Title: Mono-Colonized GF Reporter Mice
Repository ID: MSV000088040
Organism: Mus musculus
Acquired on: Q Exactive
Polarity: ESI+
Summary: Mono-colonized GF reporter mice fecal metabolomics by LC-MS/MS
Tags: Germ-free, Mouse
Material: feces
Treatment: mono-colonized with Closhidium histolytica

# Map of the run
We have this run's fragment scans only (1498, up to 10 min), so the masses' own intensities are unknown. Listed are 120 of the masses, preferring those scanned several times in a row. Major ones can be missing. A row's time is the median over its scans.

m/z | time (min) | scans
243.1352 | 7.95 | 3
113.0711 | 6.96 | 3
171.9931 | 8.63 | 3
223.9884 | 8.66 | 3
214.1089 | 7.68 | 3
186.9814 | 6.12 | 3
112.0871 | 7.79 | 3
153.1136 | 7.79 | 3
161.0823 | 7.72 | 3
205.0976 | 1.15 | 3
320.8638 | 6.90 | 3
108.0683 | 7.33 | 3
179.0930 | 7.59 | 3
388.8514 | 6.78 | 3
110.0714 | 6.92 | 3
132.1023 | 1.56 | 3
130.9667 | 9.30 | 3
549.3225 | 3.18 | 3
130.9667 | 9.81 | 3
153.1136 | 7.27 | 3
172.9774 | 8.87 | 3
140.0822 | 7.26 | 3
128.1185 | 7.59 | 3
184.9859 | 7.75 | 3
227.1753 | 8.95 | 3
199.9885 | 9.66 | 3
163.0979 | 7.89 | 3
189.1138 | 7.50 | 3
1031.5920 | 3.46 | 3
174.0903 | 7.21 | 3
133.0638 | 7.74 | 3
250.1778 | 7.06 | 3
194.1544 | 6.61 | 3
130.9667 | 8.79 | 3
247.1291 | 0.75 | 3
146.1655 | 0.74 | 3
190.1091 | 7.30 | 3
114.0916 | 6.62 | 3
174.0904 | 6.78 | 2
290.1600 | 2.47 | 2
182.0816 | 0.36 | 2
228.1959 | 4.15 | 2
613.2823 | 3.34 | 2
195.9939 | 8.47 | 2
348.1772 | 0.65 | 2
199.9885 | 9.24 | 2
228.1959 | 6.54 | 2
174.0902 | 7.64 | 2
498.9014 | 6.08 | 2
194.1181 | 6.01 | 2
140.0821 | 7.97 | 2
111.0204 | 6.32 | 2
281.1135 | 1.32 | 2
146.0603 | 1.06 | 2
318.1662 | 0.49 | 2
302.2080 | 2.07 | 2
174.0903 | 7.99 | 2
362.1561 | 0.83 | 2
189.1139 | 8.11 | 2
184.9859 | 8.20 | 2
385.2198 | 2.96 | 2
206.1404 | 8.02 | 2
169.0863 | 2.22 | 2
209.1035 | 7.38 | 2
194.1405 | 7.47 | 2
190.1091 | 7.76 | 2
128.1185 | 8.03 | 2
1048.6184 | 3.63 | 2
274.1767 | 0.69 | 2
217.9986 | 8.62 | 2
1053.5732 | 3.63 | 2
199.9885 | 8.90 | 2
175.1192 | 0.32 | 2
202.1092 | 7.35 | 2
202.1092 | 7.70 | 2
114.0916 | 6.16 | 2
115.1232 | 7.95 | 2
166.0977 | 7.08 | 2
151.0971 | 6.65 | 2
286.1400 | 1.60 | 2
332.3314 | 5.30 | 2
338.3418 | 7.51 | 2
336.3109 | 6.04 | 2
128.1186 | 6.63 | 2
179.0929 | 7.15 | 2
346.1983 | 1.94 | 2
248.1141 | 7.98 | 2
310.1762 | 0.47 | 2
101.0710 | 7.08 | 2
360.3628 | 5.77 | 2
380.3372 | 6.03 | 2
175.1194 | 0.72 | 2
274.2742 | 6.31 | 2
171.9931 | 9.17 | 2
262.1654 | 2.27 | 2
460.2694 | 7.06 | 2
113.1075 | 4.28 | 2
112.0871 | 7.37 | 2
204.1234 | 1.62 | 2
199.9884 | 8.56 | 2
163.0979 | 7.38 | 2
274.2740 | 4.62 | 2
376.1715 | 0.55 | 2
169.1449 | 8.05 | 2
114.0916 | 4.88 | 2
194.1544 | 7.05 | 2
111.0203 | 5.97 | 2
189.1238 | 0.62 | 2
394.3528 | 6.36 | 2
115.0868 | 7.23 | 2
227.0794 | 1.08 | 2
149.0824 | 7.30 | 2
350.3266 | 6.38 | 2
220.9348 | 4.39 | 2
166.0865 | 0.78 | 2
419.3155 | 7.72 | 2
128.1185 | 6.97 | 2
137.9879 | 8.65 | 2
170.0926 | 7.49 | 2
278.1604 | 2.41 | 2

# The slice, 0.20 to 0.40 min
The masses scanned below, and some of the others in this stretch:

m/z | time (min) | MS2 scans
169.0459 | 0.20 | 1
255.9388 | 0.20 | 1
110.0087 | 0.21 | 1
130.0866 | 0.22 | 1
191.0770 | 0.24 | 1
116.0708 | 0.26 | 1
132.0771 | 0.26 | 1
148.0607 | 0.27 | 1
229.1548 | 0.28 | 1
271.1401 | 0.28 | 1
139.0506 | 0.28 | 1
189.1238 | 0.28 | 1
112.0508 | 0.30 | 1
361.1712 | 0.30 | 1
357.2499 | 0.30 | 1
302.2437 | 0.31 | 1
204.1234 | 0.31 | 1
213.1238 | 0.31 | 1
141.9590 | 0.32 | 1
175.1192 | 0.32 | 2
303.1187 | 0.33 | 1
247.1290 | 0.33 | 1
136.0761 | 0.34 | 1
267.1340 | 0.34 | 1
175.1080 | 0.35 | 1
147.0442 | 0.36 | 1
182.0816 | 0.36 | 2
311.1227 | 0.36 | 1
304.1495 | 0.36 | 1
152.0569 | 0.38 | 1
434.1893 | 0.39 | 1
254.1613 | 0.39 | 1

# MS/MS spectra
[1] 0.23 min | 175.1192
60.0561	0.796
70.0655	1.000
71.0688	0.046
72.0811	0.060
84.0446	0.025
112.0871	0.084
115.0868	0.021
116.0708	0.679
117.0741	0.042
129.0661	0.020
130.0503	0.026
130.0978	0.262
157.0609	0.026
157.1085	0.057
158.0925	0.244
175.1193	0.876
Neutral formula C6H14N4O2 ([M+H]+); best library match Arginine, SMILES N=C(N)NCCCC(N)C(=O)O. Compound class: Carboxylic acids and derivatives.
Peak assignments:
  70.0655 C4H8N+
  72.0811 C4H10N+
  112.0871 C5H10N3+ (CH5NO2 lost)
  115.0868 C5H11N2O+ (CH4N2O lost)
  116.0708 C5H10NO2+ (CH5N3 lost)
  130.0978 C5H12N3O+ (CH3NO lost)
  157.1085 C6H13N4O+ (H2O lost)
  158.0925 C6H12N3O2+ (NH3 lost)
  175.1193 C6H15N4O2+ (precursor)

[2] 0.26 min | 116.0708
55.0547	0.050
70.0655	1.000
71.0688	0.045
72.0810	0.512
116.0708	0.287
Ion formula C5H10NO2+; adduct and structure open. Likely class: Carboxylic acids and derivatives. Possibly formed in the source.
Peak assignments:
  55.0547 C4H7+ (CH3NO2 lost)
  70.0655 C4H8N+ (CH2O2 lost)
  72.0810 C4H10N+ (CO2 lost)
  116.0708 C5H10NO2+ (precursor)

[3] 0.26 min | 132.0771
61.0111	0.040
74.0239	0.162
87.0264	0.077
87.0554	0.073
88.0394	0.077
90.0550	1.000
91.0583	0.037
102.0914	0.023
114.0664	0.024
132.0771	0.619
Ion formula C4H10N3O2+; adduct and structure open. Likely class: Carboxylic acids and derivatives.
Peak assignments:
  74.0239 C2H4NO2+ (C2H6N2 lost)
  87.0554 C3H7N2O+ (CH3NO lost)
  88.0394 C3H6NO2+ (CH4N2 lost)
  90.0550 C3H8NO2+ (CH2N2 lost)
  132.0771 C4H10N3O2+ (precursor)

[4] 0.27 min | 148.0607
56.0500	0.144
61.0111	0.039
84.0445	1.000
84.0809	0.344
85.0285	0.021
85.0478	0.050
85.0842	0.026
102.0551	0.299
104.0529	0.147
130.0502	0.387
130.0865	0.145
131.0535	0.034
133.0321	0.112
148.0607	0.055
[M+H]+ of C5H9NO4: glutamic acid, NC(CCC(=O)O)C(=O)O.
Possible structures for C5H9NO4 [M+H]+ (probability):
  glutamic acid, NC(CCC(=O)O)C(=O)O (99%)
  none of these (1%)
Peak assignments:
  56.0500 C3H6N+ (C2H4O4 lost)
  84.0445 C4H6NO+ (CH2O2 + H2O lost)
  102.0551 C4H8NO2+ (CH2O2 lost)
  130.0502 C5H8NO3+ (H2O lost)
  148.0607 C5H10NO4+ (precursor)

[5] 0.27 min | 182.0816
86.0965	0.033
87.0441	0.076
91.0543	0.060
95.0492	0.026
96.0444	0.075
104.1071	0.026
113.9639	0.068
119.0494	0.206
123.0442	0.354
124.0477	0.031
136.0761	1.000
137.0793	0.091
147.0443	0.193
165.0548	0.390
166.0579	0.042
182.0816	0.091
[M+H]+, C9H11NO3, NC(Cc1ccc(O)cc1)C(=O)O, Tyrosine [level 2].
Peak assignments:
  91.0543 C7H7+ (C2H5NO3 lost)
  95.0492 C6H7O+ (C3H5NO2 lost)
  119.0494 C8H7O+ (CH5NO2 lost)
  123.0442 C7H7O2+ (C2H5NO lost)
  136.0761 C8H10NO+ (CH2O2 lost)
  147.0443 C9H7O2+ (H2O + NH3 lost)
  165.0548 C9H9O3+ (NH3 lost)
  182.0816 C9H12NO3+ (precursor)

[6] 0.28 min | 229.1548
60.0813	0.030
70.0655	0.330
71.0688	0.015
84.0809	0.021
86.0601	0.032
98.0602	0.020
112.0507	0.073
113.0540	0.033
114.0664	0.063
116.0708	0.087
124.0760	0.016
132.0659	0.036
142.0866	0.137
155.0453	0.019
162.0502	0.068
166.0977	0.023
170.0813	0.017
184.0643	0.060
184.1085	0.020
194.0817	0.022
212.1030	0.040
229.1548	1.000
Ion formula C11H21N2O3+; adduct and structure open.
Possible structures for C11H20N2O3 [M]+ (probability):
  Tmap, CC(C(=O)N1CCCC1C(=O)[O-])[N+](C)(C)C (11%)
  none of these (89%)
Peak assignments:
  60.0813 C3H10N+
  70.0655 C4H8N+
  84.0809 C5H10N+
  86.0601 C4H8NO+
  98.0602 C5H8NO+
  116.0708 C5H10NO2+
  124.0760 C7H10NO+
  132.0659 C5H10NO3+ (C6H11N lost)
  142.0866 C7H12NO2+ (C4H9NO lost)
  170.0813 C8H12NO3+ (C3H9N lost)
  229.1548 C11H21N2O3+ (precursor)

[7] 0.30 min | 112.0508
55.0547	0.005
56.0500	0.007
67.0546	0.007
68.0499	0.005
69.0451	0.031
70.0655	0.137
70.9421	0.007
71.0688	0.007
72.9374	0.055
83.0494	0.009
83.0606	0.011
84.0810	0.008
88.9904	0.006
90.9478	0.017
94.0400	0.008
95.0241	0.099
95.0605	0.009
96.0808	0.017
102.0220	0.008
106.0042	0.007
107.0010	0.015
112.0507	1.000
C4H6N3O+; most likely C4H5N3O as [M+H]+. No structure assigned.

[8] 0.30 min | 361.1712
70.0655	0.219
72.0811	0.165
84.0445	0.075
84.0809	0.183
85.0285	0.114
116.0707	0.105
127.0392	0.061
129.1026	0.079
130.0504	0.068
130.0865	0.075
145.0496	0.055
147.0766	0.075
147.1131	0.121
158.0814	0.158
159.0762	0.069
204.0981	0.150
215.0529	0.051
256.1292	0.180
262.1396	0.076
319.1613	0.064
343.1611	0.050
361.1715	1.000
C14H25N4O7+; most likely C14H24N4O7 as [M+H]+. No structure assigned. A better scan would help confirm this.
Peak assignments:
  70.0655 C4H8N+
  72.0811 C4H10N+
  84.0445 C4H6NO+
  84.0809 C5H10N+
  85.0285 C4H5O2+
  116.0707 C5H10NO2+
  127.0392 C6H7O3+
  129.1026 C6H13N2O+
  130.0504 C5H8NO3+
  130.0865 C6H12NO2+
  145.0496 C6H9O4+
  147.0766 C5H11N2O3+
  147.1131 C6H15N2O2+
  158.0814 C7H12NO3+
  159.0762 C6H11N2O3+
  204.0981 C7H14N3O4+
  256.1292 C11H18N3O4+
  262.1396 C10H20N3O5+ (C4H5NO2 lost)
  319.1613 C12H23N4O6+ (C2H2O lost)
  343.1611 C14H23N4O6+ (H2O lost)
  361.1715 C14H25N4O7+ (precursor)

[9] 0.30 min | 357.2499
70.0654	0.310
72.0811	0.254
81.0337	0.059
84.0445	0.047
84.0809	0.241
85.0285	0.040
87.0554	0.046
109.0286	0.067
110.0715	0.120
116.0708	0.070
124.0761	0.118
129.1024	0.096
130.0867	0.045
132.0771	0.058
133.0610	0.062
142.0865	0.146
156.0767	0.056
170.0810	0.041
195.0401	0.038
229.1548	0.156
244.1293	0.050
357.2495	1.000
Best ion formula, uncertain: C17H33N4O4+. A better scan would help confirm this.
Possible structures for C17H32N4O4 [M+H]+ (probability):
  Leu-Lys-Pro, CC(C)CC(N)C(=O)NC(CCCCN)C(=O)N1CCCC1C(=O)O (3%)
  Pro-Lys-Ile, CCC(C)C(NC(=O)C(CCCCN)NC(=O)C1CCCN1)C(=O)O (3%)
  Lys-Pro-Ile, CCC(C)C(NC(=O)C1CCCN1C(=O)C(N)CCCCN)C(=O)O (3%)
  Lys-Ile-Pro, CCC(C)C(NC(=O)C(N)CCCCN)C(=O)N1CCCC1C(=O)O (3%)
  none of these (88%)
Peak assignments:
  70.0654 C4H8N+
  72.0811 C4H10N+
  81.0337 C5H5O+
  84.0445 C4H6NO+
  84.0809 C5H10N+
  85.0285 C4H5O2+
  87.0554 C3H7N2O+
  109.0286 C6H5O2+
  110.0715 C5H8N3+
  116.0708 C5H10NO2+
  124.0761 C7H10NO+
  129.1024 C6H13N2O+
  130.0867 C6H12NO2+
  132.0771 C4H10N3O2+
  133.0610 C4H9N2O3+
  142.0865 C7H12NO2+
  156.0767 C6H10N3O2+
  170.0810 C8H12NO3+
  195.0401 C8H7N2O4+
  229.1548 C11H21N2O3+
  244.1293 C10H18N3O4+
  357.2495 C17H33N4O4+ (precursor)

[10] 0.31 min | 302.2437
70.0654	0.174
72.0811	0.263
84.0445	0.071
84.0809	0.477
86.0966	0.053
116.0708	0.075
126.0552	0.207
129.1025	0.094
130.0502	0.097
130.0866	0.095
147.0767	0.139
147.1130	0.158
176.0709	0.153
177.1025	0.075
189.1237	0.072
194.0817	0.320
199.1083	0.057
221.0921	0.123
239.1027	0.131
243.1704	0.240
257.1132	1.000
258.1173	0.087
Best ion formula, uncertain: C15H32N3O3+. Some main peaks are unassigned, so the spectrum may be mixed.

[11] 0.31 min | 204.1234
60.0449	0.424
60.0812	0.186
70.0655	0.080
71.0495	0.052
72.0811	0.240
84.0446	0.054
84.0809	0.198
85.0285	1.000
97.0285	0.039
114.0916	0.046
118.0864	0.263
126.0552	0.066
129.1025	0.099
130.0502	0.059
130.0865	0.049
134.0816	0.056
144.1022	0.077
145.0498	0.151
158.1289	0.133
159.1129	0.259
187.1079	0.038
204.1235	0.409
Ion formula C9H18NO4+; adduct and structure open.
Peak assignments:
  60.0449 C2H6NO+
  60.0812 C3H10N+
  70.0655 C4H8N+
  71.0495 C4H7O+
  72.0811 C4H10N+
  84.0446 C4H6NO+
  84.0809 C5H10N+
  85.0285 C4H5O2+
  114.0916 C6H12NO+ (C3H6O3 lost)
  118.0864 C5H12NO2+ (C4H6O2 lost)
  126.0552 C6H8NO2+
  130.0502 C5H8NO3+ (C4H10O lost)
  130.0865 C6H12NO2+ (C3H6O2 lost)
  134.0816 C5H12NO3+ (C4H6O lost)
  144.1022 C7H14NO2+ (C2H4O2 lost)
  145.0498 C6H9O4+ (C3H9N lost)
  204.1235 C9H18NO4+ (precursor)

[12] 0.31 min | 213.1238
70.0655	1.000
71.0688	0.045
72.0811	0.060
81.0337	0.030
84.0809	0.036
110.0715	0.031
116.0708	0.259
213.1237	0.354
[M+H]+ of C10H16N2O3; a weak lead is Pro-Pro, O=C(O)C1CCCN1C(=O)C1CCCN1 or something close to it. Likely class: Carboxylic acids and derivatives.
Peak assignments:
  70.0655 C4H8N+
  72.0811 C4H10N+
  116.0708 C5H10NO2+ (C5H7NO lost)
  213.1237 C10H17N2O3+ (precursor)

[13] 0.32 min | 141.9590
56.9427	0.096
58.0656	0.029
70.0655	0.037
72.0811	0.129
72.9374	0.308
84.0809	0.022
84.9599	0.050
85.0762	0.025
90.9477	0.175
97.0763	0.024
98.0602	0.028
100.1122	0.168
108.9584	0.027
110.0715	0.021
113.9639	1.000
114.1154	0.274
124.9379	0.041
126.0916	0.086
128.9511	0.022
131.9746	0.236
Reads as inorganic or metal-containing ion.

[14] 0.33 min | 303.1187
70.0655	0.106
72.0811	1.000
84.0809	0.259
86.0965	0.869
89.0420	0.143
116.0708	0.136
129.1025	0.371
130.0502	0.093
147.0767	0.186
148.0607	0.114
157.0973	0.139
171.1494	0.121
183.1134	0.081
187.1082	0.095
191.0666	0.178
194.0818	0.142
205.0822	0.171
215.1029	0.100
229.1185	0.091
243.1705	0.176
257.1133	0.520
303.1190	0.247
C12H19N2O7+; most likely C12H18N2O7 as [M+H]+. No structure assigned.
Peak assignments:
  70.0655 C4H8N+
  72.0811 C4H10N+
  84.0809 C5H10N+
  86.0965 C5H12N+
  116.0708 C5H10NO2+
  129.1025 C6H13N2O+
  130.0502 C5H8NO3+
  147.0767 C5H11N2O3+
  148.0607 C5H10NO4+
  157.0973 C7H13N2O2+
  171.1494 C9H19N2O+
  183.1134 C9H15N2O2+
  187.1082 C8H15N2O3+
  191.0666 C6H11N2O5+
  194.0818 C10H12NO3+
  205.0822 C7H13N2O5+ (C5H6O2 lost)
  215.1029 C9H15N2O4+ (C3H4O3 lost)
  229.1185 C10H17N2O4+ (C2H2O3 lost)
  257.1133 C11H17N2O5+ (CH2O2 lost)
  303.1190 C12H19N2O7+ (precursor)

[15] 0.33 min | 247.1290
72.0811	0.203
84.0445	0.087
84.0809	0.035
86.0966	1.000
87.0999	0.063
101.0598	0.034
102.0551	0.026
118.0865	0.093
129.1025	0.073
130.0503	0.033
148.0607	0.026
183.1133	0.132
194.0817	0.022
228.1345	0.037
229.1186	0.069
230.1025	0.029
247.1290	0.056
C10H19N2O5+; most likely C10H18N2O5 as [M+H]+. No structure assigned. Likely class: Carboxylic acids and derivatives.
Possible structures for C10H18N2O5 [M+H]+ (probability):
  Ile-Asp, CCC(C)C(N)C(=O)NC(CC(=O)O)C(=O)O (13%)
  Leu-Asp, CC(C)CC(N)C(=O)NC(CC(=O)O)C(=O)O (11%)
  Asp-Ile, CCC(C)C(NC(=O)C(N)CC(=O)O)C(=O)O (7%)
  none of these (69%)
Peak assignments:
  72.0811 C4H10N+
  84.0445 C4H6NO+
  86.0966 C5H12N+
  118.0865 C5H12NO2+
  129.1025 C6H13N2O+
  183.1133 C9H15N2O2+ (CH2O2 + H2O lost)
  229.1186 C10H17N2O4+ (H2O lost)
  247.1290 C10H19N2O5+ (precursor)

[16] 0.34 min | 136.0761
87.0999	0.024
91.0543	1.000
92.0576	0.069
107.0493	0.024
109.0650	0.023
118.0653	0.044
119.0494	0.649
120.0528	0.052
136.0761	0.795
Ion formula C8H10NO+; adduct and structure open.
Peak assignments:
  91.0543 C7H7+ (CH3NO lost)
  118.0653 C8H8N+ (H2O lost)
  119.0494 C8H7O+ (NH3 lost)
  136.0761 C8H10NO+ (precursor)

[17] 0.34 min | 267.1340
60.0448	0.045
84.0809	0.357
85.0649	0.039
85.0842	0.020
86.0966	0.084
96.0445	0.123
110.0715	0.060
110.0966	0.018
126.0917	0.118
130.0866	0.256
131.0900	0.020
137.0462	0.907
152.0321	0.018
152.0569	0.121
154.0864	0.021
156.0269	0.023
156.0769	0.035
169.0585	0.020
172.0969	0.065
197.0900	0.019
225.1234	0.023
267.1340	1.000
Ion formula C13H19N2O4+; adduct and structure open. A better scan would help confirm this.

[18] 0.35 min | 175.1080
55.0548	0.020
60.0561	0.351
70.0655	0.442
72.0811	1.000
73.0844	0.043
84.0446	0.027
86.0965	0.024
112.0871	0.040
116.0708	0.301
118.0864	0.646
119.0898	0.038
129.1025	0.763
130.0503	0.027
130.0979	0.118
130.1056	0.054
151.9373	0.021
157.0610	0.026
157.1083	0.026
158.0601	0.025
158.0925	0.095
C7H15N2O3+; most likely C7H14N2O3 as [M+H]+. No structure assigned.
Possible structures for C7H14N2O3 [M+H]+ (probability):
  Gly-Val, CC(C)C(NC(=O)CN)C(=O)O (50%)
  none of these (50%)
Peak assignments:
  70.0655 C4H8N+
  72.0811 C4H10N+
  116.0708 C5H10NO2+ (C2H5NO lost)
  118.0864 C5H12NO2+ (C2H3NO lost)
  129.1025 C6H13N2O+ (CH2O2 lost)

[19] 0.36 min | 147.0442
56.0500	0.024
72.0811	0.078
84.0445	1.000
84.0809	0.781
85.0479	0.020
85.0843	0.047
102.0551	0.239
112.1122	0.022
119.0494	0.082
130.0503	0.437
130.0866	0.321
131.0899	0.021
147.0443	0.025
Small ions: 84.0809 C5H10N+, 84.0445 C4H6NO+, 72.0811 C4H10N+. No formula scored well. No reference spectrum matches.

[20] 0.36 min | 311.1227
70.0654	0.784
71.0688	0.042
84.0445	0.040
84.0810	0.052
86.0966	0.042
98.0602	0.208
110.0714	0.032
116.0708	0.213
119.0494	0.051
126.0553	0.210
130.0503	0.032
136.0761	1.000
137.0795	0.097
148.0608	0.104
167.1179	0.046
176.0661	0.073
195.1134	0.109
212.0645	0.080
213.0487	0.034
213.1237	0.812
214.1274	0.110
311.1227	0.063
C14H19N2O6+; most likely C14H18N2O6 as [M+H]+. No structure assigned.
Possible structures for C14H18N2O6 [M+H]+ (probability):
  tyrosylglutamic acid, NC(Cc1ccc(O)cc1)C(=O)NC(CCC(=O)O)C(=O)O (49%)
  none of these (51%)
Peak assignments:
  70.0654 C4H8N+
  84.0810 C5H10N+
  86.0966 C5H12N+
  98.0602 C5H8NO+
  116.0708 C5H10NO2+
  119.0494 C8H7O+
  126.0553 C6H8NO2+
  136.0761 C8H10NO+
  148.0608 C5H10NO4+
  167.1179 C9H15N2O+
  195.1134 C10H15N2O2+
  213.1237 C10H17N2O3+ (C4H2O3 lost)
  311.1227 C14H19N2O6+ (precursor)

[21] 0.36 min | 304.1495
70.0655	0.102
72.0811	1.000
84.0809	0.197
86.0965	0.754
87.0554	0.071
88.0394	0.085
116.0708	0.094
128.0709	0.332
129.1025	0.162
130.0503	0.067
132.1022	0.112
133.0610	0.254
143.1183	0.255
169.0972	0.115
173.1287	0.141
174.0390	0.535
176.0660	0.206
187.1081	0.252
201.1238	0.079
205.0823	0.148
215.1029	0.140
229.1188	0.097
C12H22N3O6+; most likely C12H21N3O6 as [M+H]+. No structure assigned.
Peak assignments:
  70.0655 C4H8N+
  72.0811 C4H10N+
  84.0809 C5H10N+
  86.0965 C5H12N+
  87.0554 C3H7N2O+
  88.0394 C3H6NO2+
  116.0708 C5H10NO2+
  128.0709 C6H10NO2+
  129.1025 C6H13N2O+
  130.0503 C5H8NO3+
  132.1022 C6H14NO2+
  133.0610 C4H9N2O3+
  143.1183 C7H15N2O+
  169.0972 C8H13N2O2+
  173.1287 C8H17N2O2+
  176.0660 C5H10N3O4+
  187.1081 C8H15N2O3+
  201.1238 C9H17N2O3+
  205.0823 C7H13N2O5+ (C5H9NO lost)
  215.1029 C9H15N2O4+ (C3H7NO2 lost)
  229.1188 C10H17N2O4+ (C2H5NO2 lost)

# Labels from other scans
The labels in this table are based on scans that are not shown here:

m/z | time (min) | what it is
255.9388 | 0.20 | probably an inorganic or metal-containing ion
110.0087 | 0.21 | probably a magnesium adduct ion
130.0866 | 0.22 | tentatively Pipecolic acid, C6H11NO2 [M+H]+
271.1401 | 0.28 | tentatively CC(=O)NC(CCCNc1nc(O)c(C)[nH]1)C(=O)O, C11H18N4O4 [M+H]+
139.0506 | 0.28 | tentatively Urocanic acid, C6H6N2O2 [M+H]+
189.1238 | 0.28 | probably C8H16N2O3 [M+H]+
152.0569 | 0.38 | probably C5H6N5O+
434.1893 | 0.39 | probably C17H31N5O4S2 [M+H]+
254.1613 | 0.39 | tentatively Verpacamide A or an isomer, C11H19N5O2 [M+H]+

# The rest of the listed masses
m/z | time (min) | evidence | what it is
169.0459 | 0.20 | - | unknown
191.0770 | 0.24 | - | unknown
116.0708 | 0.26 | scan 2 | C5H10NO2+
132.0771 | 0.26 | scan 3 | C4H10N3O2+
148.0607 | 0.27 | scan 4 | glutamic acid, C5H9NO4 [M+H]+
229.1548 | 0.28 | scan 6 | C11H21N2O3+
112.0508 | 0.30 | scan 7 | probably C4H5N3O [M+H]+
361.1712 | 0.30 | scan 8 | probably C14H24N4O7 [M+H]+
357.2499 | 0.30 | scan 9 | tentatively C17H33N4O4+
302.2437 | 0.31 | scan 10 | tentatively C15H32N3O3+ (the spectrum may be mixed)
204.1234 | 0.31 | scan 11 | C9H18NO4+
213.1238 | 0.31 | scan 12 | tentatively Pro-Pro or an isomer, C10H16N2O3 [M+H]+
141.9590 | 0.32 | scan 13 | probably an inorganic or metal-containing ion
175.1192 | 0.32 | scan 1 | putatively Arginine, C6H14N4O2 [M+H]+
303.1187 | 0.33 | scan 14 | probably C12H18N2O7 [M+H]+
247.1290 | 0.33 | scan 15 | probably C10H18N2O5 [M+H]+
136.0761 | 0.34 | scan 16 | C8H10NO+
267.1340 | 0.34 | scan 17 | probably C13H19N2O4+
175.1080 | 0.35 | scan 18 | probably C7H14N2O3 [M+H]+
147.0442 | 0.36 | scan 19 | unknown
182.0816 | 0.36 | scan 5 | putatively Tyrosine, C9H11NO3 [M+H]+
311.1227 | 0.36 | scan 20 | probably C14H18N2O6 [M+H]+
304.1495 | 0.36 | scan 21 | probably C12H21N3O6 [M+H]+